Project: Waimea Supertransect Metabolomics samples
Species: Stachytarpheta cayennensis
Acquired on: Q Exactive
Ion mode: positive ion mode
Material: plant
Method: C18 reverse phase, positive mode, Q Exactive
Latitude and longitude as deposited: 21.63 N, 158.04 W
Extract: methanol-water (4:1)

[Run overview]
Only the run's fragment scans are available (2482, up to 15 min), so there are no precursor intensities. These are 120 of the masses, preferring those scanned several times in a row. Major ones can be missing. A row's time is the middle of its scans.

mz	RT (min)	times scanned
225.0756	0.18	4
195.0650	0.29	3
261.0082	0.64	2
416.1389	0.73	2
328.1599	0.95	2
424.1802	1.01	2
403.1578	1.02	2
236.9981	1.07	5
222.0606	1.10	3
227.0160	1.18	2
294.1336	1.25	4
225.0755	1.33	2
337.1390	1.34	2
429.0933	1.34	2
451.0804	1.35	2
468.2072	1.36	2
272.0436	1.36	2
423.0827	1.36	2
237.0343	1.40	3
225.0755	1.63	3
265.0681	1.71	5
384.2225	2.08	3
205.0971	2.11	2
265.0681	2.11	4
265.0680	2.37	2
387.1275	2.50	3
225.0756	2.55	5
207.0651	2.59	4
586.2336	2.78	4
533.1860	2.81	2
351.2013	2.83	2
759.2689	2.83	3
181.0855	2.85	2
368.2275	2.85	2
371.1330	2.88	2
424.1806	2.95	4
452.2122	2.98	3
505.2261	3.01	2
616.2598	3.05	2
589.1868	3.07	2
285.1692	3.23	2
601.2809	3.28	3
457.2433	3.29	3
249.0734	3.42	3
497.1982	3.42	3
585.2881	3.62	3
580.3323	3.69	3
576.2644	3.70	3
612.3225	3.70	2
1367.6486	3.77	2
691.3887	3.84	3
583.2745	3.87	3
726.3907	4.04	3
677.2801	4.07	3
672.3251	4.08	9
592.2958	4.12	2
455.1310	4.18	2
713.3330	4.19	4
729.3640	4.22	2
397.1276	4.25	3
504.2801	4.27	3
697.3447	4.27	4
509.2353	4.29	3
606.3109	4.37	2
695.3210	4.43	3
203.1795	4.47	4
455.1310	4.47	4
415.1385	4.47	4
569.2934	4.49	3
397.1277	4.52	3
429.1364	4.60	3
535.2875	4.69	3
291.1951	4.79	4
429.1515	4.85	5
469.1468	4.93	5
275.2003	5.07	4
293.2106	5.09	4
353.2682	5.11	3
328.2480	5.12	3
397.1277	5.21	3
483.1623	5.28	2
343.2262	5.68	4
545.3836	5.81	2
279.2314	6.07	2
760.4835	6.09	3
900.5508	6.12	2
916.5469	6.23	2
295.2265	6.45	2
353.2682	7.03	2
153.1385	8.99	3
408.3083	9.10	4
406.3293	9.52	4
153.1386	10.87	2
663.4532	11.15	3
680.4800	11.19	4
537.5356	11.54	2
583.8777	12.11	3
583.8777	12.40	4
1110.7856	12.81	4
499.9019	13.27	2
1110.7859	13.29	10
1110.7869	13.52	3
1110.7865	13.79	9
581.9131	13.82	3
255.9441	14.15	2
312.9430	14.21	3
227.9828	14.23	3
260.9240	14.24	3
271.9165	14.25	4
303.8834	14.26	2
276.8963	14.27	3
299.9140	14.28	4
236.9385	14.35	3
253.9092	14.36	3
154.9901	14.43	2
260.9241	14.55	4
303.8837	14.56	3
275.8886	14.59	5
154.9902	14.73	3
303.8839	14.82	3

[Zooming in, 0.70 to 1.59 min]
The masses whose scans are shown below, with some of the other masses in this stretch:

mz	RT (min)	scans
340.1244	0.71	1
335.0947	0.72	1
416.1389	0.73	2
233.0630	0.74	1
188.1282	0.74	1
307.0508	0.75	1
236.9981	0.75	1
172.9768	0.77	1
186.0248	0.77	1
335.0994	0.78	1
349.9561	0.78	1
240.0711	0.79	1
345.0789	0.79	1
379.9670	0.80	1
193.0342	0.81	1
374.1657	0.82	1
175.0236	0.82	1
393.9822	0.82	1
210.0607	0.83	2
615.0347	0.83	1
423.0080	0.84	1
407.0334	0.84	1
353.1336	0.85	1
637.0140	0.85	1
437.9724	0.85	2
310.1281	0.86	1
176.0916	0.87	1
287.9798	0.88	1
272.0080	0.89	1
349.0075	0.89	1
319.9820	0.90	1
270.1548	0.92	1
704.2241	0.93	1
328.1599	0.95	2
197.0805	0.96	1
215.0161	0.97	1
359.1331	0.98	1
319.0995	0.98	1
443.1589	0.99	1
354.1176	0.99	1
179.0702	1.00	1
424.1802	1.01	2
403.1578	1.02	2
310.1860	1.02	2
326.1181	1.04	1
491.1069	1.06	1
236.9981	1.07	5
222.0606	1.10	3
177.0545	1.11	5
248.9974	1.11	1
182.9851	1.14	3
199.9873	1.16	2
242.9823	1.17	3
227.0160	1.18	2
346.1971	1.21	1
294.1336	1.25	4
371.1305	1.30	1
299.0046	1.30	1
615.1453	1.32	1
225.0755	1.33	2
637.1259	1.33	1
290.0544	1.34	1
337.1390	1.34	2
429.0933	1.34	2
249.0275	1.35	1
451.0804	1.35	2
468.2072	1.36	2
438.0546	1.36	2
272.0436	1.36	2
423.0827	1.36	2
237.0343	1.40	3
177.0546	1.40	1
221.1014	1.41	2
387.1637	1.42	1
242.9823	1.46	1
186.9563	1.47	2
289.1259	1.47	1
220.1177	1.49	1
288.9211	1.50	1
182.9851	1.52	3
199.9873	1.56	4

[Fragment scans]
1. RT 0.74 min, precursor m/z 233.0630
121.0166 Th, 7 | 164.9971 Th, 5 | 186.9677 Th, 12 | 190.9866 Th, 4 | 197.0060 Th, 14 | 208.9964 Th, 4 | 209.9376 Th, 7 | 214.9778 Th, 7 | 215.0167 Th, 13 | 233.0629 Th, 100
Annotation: No confident formula. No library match.

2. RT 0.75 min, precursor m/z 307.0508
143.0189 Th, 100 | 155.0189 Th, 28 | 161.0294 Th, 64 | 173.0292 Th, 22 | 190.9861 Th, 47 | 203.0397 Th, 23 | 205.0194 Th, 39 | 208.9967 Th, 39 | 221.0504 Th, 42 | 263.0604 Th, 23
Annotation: Losses from the precursor: CO2 to 263.0604, C3H2O3 to 221.0504. No confident formula. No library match.

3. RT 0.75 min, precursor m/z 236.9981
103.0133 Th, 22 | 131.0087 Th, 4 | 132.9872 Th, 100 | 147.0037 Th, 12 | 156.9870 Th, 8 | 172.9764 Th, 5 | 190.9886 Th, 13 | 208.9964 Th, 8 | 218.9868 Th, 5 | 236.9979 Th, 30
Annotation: Likely inorganic or metal-containing ion. Confidence 0.80.

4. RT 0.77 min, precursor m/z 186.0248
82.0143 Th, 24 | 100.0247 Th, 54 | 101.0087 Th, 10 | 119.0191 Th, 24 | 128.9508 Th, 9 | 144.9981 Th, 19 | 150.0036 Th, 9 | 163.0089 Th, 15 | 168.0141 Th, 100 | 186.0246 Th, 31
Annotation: Losses from the precursor: H2O to 168.0141, C3H2O3 to 100.0247. No confident formula. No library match.

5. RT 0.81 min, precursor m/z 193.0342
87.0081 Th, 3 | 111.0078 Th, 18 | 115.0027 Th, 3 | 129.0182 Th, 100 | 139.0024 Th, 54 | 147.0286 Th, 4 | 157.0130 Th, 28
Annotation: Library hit: Citric acid; C6H8O7; [M+H]+; O=C(O)CC(O)(CC(=O)O)C(=O)O. A positional isomer or stereoisomer could give the same spectrum.
Annotated peaks: m/z 157.0130 C6H5O5+; m/z 147.0286 C5H7O5+; m/z 129.0182 C5H5O4+; m/z 115.0027 C4H3O4+; m/z 111.0078 C5H3O3+; m/z 87.0081 C3H3O3+

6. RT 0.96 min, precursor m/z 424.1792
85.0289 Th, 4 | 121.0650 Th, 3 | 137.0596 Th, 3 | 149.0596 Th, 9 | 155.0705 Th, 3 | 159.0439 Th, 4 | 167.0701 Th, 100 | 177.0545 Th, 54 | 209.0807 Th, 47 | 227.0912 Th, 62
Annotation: C17H30NO11+; most likely C17H26O11 as [M+NH4]+. No structure assigned. Confidence 1.00.
Annotated peaks: m/z 227.0912 C11H15O5+; m/z 209.0807 C11H13O4+; m/z 177.0545 C10H9O3+; m/z 167.0701 C9H11O3+; m/z 159.0439 C10H7O2+; m/z 149.0596 C9H9O2+
Ranked candidates for C17H26O11 [M+NH4]+: COc1cc(C(O)C(O)CO)cc(OC)c1OC1OC(CO)C(O)C(O)C1O (15%); COc1cc(C(O)C(CO)OC2OC(CO)C(O)C(O)C2O)cc(OC)c1O (13%); COc1cc(C(OC2OC(CO)C(O)C(O)C2O)C(O)CO)cc(OC)c1O (12%); COc1cc(C(O)C(O)COC2OC(CO)C(O)C(O)C2O)cc(OC)c1O (3%); other (57%)

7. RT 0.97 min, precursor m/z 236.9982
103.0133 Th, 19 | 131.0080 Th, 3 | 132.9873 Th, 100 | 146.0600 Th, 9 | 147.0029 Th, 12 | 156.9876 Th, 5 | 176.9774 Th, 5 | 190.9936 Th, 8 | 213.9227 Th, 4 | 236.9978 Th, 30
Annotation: Likely inorganic or metal-containing ion. This scan alone may not settle the call. Confidence 0.78.

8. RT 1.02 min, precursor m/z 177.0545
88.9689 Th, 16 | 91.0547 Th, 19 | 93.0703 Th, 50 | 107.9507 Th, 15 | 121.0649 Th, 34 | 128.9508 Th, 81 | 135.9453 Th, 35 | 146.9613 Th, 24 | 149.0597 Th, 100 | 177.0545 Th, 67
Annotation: Best ion formula, uncertain: C10H9O3+. Confidence 0.72.
Annotated peaks: m/z 177.0545 C10H9O3+ (precursor); m/z 149.0597 C9H9O2+; m/z 121.0649 C8H9O+; m/z 93.0703 C7H9+; m/z 91.0547 C7H7+

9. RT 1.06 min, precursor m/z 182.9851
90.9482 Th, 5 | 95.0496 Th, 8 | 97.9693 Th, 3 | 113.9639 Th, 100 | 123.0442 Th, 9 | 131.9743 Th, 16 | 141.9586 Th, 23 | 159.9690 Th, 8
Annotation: Likely inorganic or metal-containing ion. Confidence 0.80.

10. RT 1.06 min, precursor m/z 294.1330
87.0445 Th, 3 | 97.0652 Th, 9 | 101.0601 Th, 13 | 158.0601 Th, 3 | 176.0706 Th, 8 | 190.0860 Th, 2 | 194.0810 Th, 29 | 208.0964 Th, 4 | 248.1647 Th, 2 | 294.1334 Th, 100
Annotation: C15H20NO5+; most likely C15H19NO5 as [M+H]+. No structure assigned. Confidence 0.76.
Annotated peaks: m/z 294.1334 C15H20NO5+ (precursor); m/z 208.0964 C11H14NO3+; m/z 194.0810 C10H12NO3+; m/z 190.0860 C11H12NO2+; m/z 176.0706 C10H10NO2+; m/z 158.0601 C10H8NO+; m/z 101.0601 C5H9O2+; m/z 97.0652 C6H9O+; m/z 87.0445 C4H7O2+

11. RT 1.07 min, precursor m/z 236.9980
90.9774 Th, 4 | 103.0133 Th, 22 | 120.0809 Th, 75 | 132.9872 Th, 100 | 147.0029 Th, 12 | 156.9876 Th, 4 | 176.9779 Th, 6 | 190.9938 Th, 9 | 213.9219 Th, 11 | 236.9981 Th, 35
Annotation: Likely inorganic or metal-containing ion. Confidence 0.80.

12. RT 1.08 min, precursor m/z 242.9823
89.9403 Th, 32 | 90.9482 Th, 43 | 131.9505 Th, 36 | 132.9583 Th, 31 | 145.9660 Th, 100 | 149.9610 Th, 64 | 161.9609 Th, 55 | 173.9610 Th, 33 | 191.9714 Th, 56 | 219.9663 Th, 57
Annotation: Likely inorganic or metal-containing ion. Confidence 0.80.

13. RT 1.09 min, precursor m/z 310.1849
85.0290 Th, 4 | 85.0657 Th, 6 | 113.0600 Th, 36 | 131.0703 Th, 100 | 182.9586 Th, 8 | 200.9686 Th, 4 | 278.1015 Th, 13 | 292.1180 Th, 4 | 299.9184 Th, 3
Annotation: [M+Na]+ of C12H25N5O3; a weak lead is isoleucylarginine, CCC(C)C(N)C(=O)NC(CCCN=C(N)N)C(=O)O or something close to it. Confidence 0.70. Class: Carboxylic acids and derivatives. This ion alone may not settle the call.
Annotated peaks: m/z 131.0703 C6H11O3+; m/z 113.0600 C6H9O2+; m/z 85.0657 C5H9O+; m/z 85.0290 C4H5O2+

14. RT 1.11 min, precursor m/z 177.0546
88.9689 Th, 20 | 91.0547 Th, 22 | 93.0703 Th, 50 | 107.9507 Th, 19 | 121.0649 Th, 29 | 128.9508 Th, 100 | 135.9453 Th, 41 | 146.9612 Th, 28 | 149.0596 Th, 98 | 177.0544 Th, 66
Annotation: Best ion formula, uncertain: C10H9O3+.

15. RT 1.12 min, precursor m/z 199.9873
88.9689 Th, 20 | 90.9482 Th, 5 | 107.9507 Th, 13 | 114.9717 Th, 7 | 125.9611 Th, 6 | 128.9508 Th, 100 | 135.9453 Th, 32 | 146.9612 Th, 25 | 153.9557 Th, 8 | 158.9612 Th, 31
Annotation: Likely inorganic or metal-containing ion. Confidence 0.80.

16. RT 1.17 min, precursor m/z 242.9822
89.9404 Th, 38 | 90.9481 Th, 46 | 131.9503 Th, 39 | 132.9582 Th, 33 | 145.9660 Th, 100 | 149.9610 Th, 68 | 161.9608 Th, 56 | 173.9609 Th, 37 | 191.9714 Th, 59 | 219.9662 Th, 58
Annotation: Likely inorganic or metal-containing ion. Confidence 0.80.

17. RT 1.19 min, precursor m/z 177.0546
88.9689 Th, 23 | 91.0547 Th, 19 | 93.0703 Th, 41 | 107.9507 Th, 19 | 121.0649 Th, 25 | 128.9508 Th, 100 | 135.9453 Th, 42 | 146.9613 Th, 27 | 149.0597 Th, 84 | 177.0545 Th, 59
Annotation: Best ion formula, uncertain: C10H9O3+. Some main peaks are unassigned, so the spectrum may be mixed.

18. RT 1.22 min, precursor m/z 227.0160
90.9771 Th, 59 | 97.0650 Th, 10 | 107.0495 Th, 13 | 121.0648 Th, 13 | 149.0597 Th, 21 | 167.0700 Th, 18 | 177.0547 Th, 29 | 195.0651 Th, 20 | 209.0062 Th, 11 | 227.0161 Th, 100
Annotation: Best ion formula, uncertain: C7H8NaO7+. Some main peaks are unassigned, so the spectrum may be mixed.

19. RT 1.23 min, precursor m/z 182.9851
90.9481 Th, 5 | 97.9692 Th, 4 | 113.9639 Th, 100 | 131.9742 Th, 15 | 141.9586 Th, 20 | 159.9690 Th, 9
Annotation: Likely inorganic or metal-containing ion. Confidence 0.80.

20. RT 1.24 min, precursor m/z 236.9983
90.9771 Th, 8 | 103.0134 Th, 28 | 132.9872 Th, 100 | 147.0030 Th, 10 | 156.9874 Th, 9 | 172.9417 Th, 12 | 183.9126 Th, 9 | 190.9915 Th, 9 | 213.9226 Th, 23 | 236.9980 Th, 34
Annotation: Likely inorganic or metal-containing ion. Confidence 0.80.

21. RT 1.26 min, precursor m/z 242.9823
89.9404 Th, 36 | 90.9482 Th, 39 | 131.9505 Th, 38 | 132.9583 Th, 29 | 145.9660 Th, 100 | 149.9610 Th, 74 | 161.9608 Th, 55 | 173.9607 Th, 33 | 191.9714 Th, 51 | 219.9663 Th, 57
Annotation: Likely inorganic or metal-containing ion. Confidence 0.80.

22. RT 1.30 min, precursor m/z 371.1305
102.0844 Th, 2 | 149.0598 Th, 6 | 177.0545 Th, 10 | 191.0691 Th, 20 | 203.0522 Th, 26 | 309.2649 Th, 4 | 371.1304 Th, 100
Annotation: C15H24NaO9+; most likely C15H24O9 as [M+Na]+. No structure assigned. Confidence 0.94.
Annotated peaks: m/z 371.1304 C15H24NaO9+ (precursor); m/z 203.0522 C6H12NaO6+; m/z 177.0545 C10H9O3+; m/z 149.0598 C9H9O2+
Ranked candidates for C15H24O9 [M+Na]+: Ajugol, CC1(O)CC(O)C2C=COC(OC3OC(CO)C(O)C(O)C3O)C21 (26%); OCC1=CCC2(O)CCOC(OC3OC(CO)C(O)C(O)C3O)C12 (4%); other (70%)

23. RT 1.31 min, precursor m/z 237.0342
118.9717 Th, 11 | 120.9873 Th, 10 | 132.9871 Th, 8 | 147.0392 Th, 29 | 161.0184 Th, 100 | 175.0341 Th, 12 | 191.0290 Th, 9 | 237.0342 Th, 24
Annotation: Likely inorganic or metal-containing ion. This scan alone may not settle the call. Confidence 0.78.

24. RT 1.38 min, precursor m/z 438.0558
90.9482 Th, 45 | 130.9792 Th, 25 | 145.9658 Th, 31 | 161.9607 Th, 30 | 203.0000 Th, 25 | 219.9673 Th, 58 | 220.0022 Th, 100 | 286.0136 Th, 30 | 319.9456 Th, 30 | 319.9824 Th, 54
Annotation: No confident formula. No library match.

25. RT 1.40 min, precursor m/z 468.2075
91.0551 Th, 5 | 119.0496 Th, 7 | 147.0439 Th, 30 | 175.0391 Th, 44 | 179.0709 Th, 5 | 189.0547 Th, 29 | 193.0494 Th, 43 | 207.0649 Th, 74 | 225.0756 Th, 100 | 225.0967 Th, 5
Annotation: C19H34NO12+; most likely C19H30O12 as [M+NH4]+. No structure assigned. Confidence 0.87. Class: Prenol lipids.
Annotated peaks: m/z 225.0967 C8H17O7+; m/z 225.0756 C11H13O5+; m/z 207.0649 C11H11O4+; m/z 193.0494 C10H9O4+; m/z 189.0547 C11H9O3+; m/z 179.0709 C10H11O3+; m/z 175.0391 C10H7O3+; m/z 147.0439 C9H7O2+; m/z 119.0496 C8H7O+; m/z 91.0551 C7H7+

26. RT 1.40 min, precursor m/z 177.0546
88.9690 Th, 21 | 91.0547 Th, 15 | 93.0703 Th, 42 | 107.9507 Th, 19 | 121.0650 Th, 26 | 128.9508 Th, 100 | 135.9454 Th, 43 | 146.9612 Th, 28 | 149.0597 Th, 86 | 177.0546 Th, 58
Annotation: Best ion formula, uncertain: C10H9O3+. Some main peaks are unassigned, so the spectrum may be mixed.

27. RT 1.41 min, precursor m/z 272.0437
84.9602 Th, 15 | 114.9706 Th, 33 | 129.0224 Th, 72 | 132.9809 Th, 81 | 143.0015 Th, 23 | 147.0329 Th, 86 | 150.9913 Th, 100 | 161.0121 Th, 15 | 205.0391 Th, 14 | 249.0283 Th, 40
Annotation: Reads as calcium adduct ion (CaC9H14NO6+). Confidence 0.72.

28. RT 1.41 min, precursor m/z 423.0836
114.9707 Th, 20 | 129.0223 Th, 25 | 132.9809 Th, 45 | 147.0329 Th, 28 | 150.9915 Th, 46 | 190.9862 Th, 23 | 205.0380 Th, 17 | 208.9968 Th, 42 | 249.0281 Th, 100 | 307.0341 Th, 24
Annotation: Reads as calcium adduct ion (CaC14H23O12+). Confidence 0.91.

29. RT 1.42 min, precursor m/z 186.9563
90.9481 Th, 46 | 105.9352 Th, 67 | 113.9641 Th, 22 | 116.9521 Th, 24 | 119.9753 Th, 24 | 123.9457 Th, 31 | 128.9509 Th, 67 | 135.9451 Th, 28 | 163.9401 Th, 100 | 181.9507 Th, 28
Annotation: Likely inorganic or metal-containing ion. Confidence 0.80.

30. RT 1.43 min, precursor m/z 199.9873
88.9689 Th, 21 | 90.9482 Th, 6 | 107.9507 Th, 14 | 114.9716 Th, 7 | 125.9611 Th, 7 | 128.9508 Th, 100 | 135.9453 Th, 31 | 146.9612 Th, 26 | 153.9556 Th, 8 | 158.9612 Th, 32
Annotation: Likely inorganic or metal-containing ion. Confidence 0.80.

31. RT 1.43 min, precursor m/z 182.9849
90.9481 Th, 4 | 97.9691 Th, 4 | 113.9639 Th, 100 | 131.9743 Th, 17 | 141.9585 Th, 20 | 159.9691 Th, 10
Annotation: Likely inorganic or metal-containing ion. Confidence 0.80.

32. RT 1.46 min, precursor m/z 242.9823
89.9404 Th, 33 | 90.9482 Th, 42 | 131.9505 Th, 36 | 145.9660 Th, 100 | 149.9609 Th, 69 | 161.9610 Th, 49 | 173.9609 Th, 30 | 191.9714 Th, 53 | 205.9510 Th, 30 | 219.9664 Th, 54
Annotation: Likely inorganic or metal-containing ion. Confidence 0.80.

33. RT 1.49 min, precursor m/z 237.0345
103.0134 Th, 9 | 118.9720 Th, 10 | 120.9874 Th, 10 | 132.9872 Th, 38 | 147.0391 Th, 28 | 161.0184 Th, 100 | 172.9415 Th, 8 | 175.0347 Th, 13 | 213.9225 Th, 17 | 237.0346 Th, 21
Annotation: Likely inorganic or metal-containing ion. Confidence 0.80.

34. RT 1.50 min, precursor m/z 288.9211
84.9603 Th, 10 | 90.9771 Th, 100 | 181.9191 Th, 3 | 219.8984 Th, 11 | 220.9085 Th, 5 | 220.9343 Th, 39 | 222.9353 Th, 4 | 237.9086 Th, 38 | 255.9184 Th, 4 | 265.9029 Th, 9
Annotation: Likely inorganic or metal-containing ion. Confidence 0.80.

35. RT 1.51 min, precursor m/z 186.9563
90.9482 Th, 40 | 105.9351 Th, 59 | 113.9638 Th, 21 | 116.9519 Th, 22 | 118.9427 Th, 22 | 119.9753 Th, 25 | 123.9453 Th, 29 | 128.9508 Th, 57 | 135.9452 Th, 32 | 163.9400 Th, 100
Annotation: Likely inorganic or metal-containing ion. Confidence 0.80.

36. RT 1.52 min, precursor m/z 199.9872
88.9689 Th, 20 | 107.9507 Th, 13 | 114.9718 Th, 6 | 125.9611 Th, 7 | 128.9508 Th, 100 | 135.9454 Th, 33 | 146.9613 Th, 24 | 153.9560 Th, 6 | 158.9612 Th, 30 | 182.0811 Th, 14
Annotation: Likely inorganic or metal-containing ion. Confidence 0.80.

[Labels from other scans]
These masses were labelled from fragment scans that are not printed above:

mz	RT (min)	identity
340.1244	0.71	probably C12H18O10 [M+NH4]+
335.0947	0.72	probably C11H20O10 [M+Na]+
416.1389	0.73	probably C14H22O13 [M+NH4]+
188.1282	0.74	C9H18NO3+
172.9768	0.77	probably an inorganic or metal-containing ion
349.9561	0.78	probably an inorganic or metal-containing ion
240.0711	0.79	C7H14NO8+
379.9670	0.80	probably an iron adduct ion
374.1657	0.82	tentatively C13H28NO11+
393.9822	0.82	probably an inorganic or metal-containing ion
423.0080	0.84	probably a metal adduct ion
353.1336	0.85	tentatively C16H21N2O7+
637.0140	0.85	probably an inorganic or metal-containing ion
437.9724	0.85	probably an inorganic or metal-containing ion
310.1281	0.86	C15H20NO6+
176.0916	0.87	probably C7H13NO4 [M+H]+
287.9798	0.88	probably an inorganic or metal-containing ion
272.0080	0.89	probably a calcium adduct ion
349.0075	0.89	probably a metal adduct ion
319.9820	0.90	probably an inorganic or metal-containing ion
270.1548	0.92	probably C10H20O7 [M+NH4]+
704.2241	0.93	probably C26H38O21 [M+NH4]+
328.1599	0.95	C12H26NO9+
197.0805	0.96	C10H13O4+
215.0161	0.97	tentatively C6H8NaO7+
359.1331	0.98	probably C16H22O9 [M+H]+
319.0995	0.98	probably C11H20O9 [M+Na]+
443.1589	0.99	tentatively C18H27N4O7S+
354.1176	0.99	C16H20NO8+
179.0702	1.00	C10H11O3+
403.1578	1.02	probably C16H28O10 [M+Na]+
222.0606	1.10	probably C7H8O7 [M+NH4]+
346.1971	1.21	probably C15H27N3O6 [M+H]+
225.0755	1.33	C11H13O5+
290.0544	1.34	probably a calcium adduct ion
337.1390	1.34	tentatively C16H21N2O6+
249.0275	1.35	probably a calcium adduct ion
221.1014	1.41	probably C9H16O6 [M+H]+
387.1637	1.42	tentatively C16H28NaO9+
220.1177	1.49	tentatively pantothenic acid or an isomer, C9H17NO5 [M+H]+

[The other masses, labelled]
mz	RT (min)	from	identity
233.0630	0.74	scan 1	unknown
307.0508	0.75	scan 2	unknown
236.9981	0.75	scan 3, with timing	probably [M+2Na-H]+ of the molecule that gives 193.0342 (putatively Citric acid)
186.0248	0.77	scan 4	unknown
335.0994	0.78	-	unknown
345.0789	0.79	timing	probably [M+Na]+ of the molecule that gives 340.1244 (C12H18O10)
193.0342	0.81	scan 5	putatively Citric acid, C6H8O7 [M+H]+
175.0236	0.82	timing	probably [M+H-H2O]+ of the molecule that gives 193.0342 (putatively Citric acid)
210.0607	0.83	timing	probably [M+NH4]+ of the molecule that gives 193.0342 (putatively Citric acid)
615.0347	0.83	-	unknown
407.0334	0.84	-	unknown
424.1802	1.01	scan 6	probably C17H26O11 [M+NH4]+
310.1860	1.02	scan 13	tentatively isoleucylarginine or an isomer, C12H25N5O3 [M+Na]+
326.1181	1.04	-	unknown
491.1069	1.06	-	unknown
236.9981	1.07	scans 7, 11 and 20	probably an inorganic or metal-containing ion
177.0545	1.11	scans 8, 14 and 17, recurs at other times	tentatively C10H9O3+ (perhaps background, or a peak's tail)
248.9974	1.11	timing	probably [M+2Na-H]+ of the molecule that gives 222.0606 (C7H8O7)
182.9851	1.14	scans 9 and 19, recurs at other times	probably an inorganic or metal-containing ion (perhaps background, or a peak's tail)
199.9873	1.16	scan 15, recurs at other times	probably an inorganic or metal-containing ion (perhaps background, or a peak's tail)
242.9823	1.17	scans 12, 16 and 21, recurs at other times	probably an inorganic or metal-containing ion (perhaps background, or a peak's tail)
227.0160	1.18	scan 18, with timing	probably [M+Na]+ of the molecule that gives 222.0606 (C7H8O7)
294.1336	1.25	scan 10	probably C15H19NO5 [M+H]+
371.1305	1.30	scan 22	probably C15H24O9 [M+Na]+
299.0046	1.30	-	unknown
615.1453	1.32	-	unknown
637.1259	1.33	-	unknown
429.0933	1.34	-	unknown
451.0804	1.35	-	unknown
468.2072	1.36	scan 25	probably C19H30O12 [M+NH4]+
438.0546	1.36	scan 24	unknown
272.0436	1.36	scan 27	probably a calcium adduct ion
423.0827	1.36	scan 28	probably a calcium adduct ion
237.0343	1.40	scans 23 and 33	probably an inorganic or metal-containing ion
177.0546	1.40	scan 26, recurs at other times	tentatively C10H9O3+ (the spectrum may be mixed) (perhaps background, or a peak's tail)
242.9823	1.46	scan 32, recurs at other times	probably an inorganic or metal-containing ion (perhaps background, or a peak's tail)
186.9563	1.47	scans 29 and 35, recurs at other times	probably an inorganic or metal-containing ion (perhaps background, or a peak's tail)
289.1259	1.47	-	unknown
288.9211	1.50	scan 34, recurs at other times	probably an inorganic or metal-containing ion (perhaps background, or a peak's tail)
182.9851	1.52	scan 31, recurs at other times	probably an inorganic or metal-containing ion (perhaps background, or a peak's tail)
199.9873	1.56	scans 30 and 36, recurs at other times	probably an inorganic or metal-containing ion (perhaps background, or a peak's tail)

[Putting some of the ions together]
- At 0.71 min, 2 masses probably come from one molecule, C12H18O10: 340.1244 [M+NH4]+ and 345.0789 [M+Na]+.
- At 0.81 min, 4 masses probably come from one molecule, putatively Citric acid (C6H8O7): 193.0342 [M+H]+, 210.0607 [M+NH4]+, 175.0236 [M+H-H2O]+ and 236.9981 [M+2Na-H]+.
- At 1.10 min, 3 masses probably come from one molecule, C7H8O7: 222.0606 [M+NH4]+, 227.0160 [M+Na]+ and 248.9974 [M+2Na-H]+.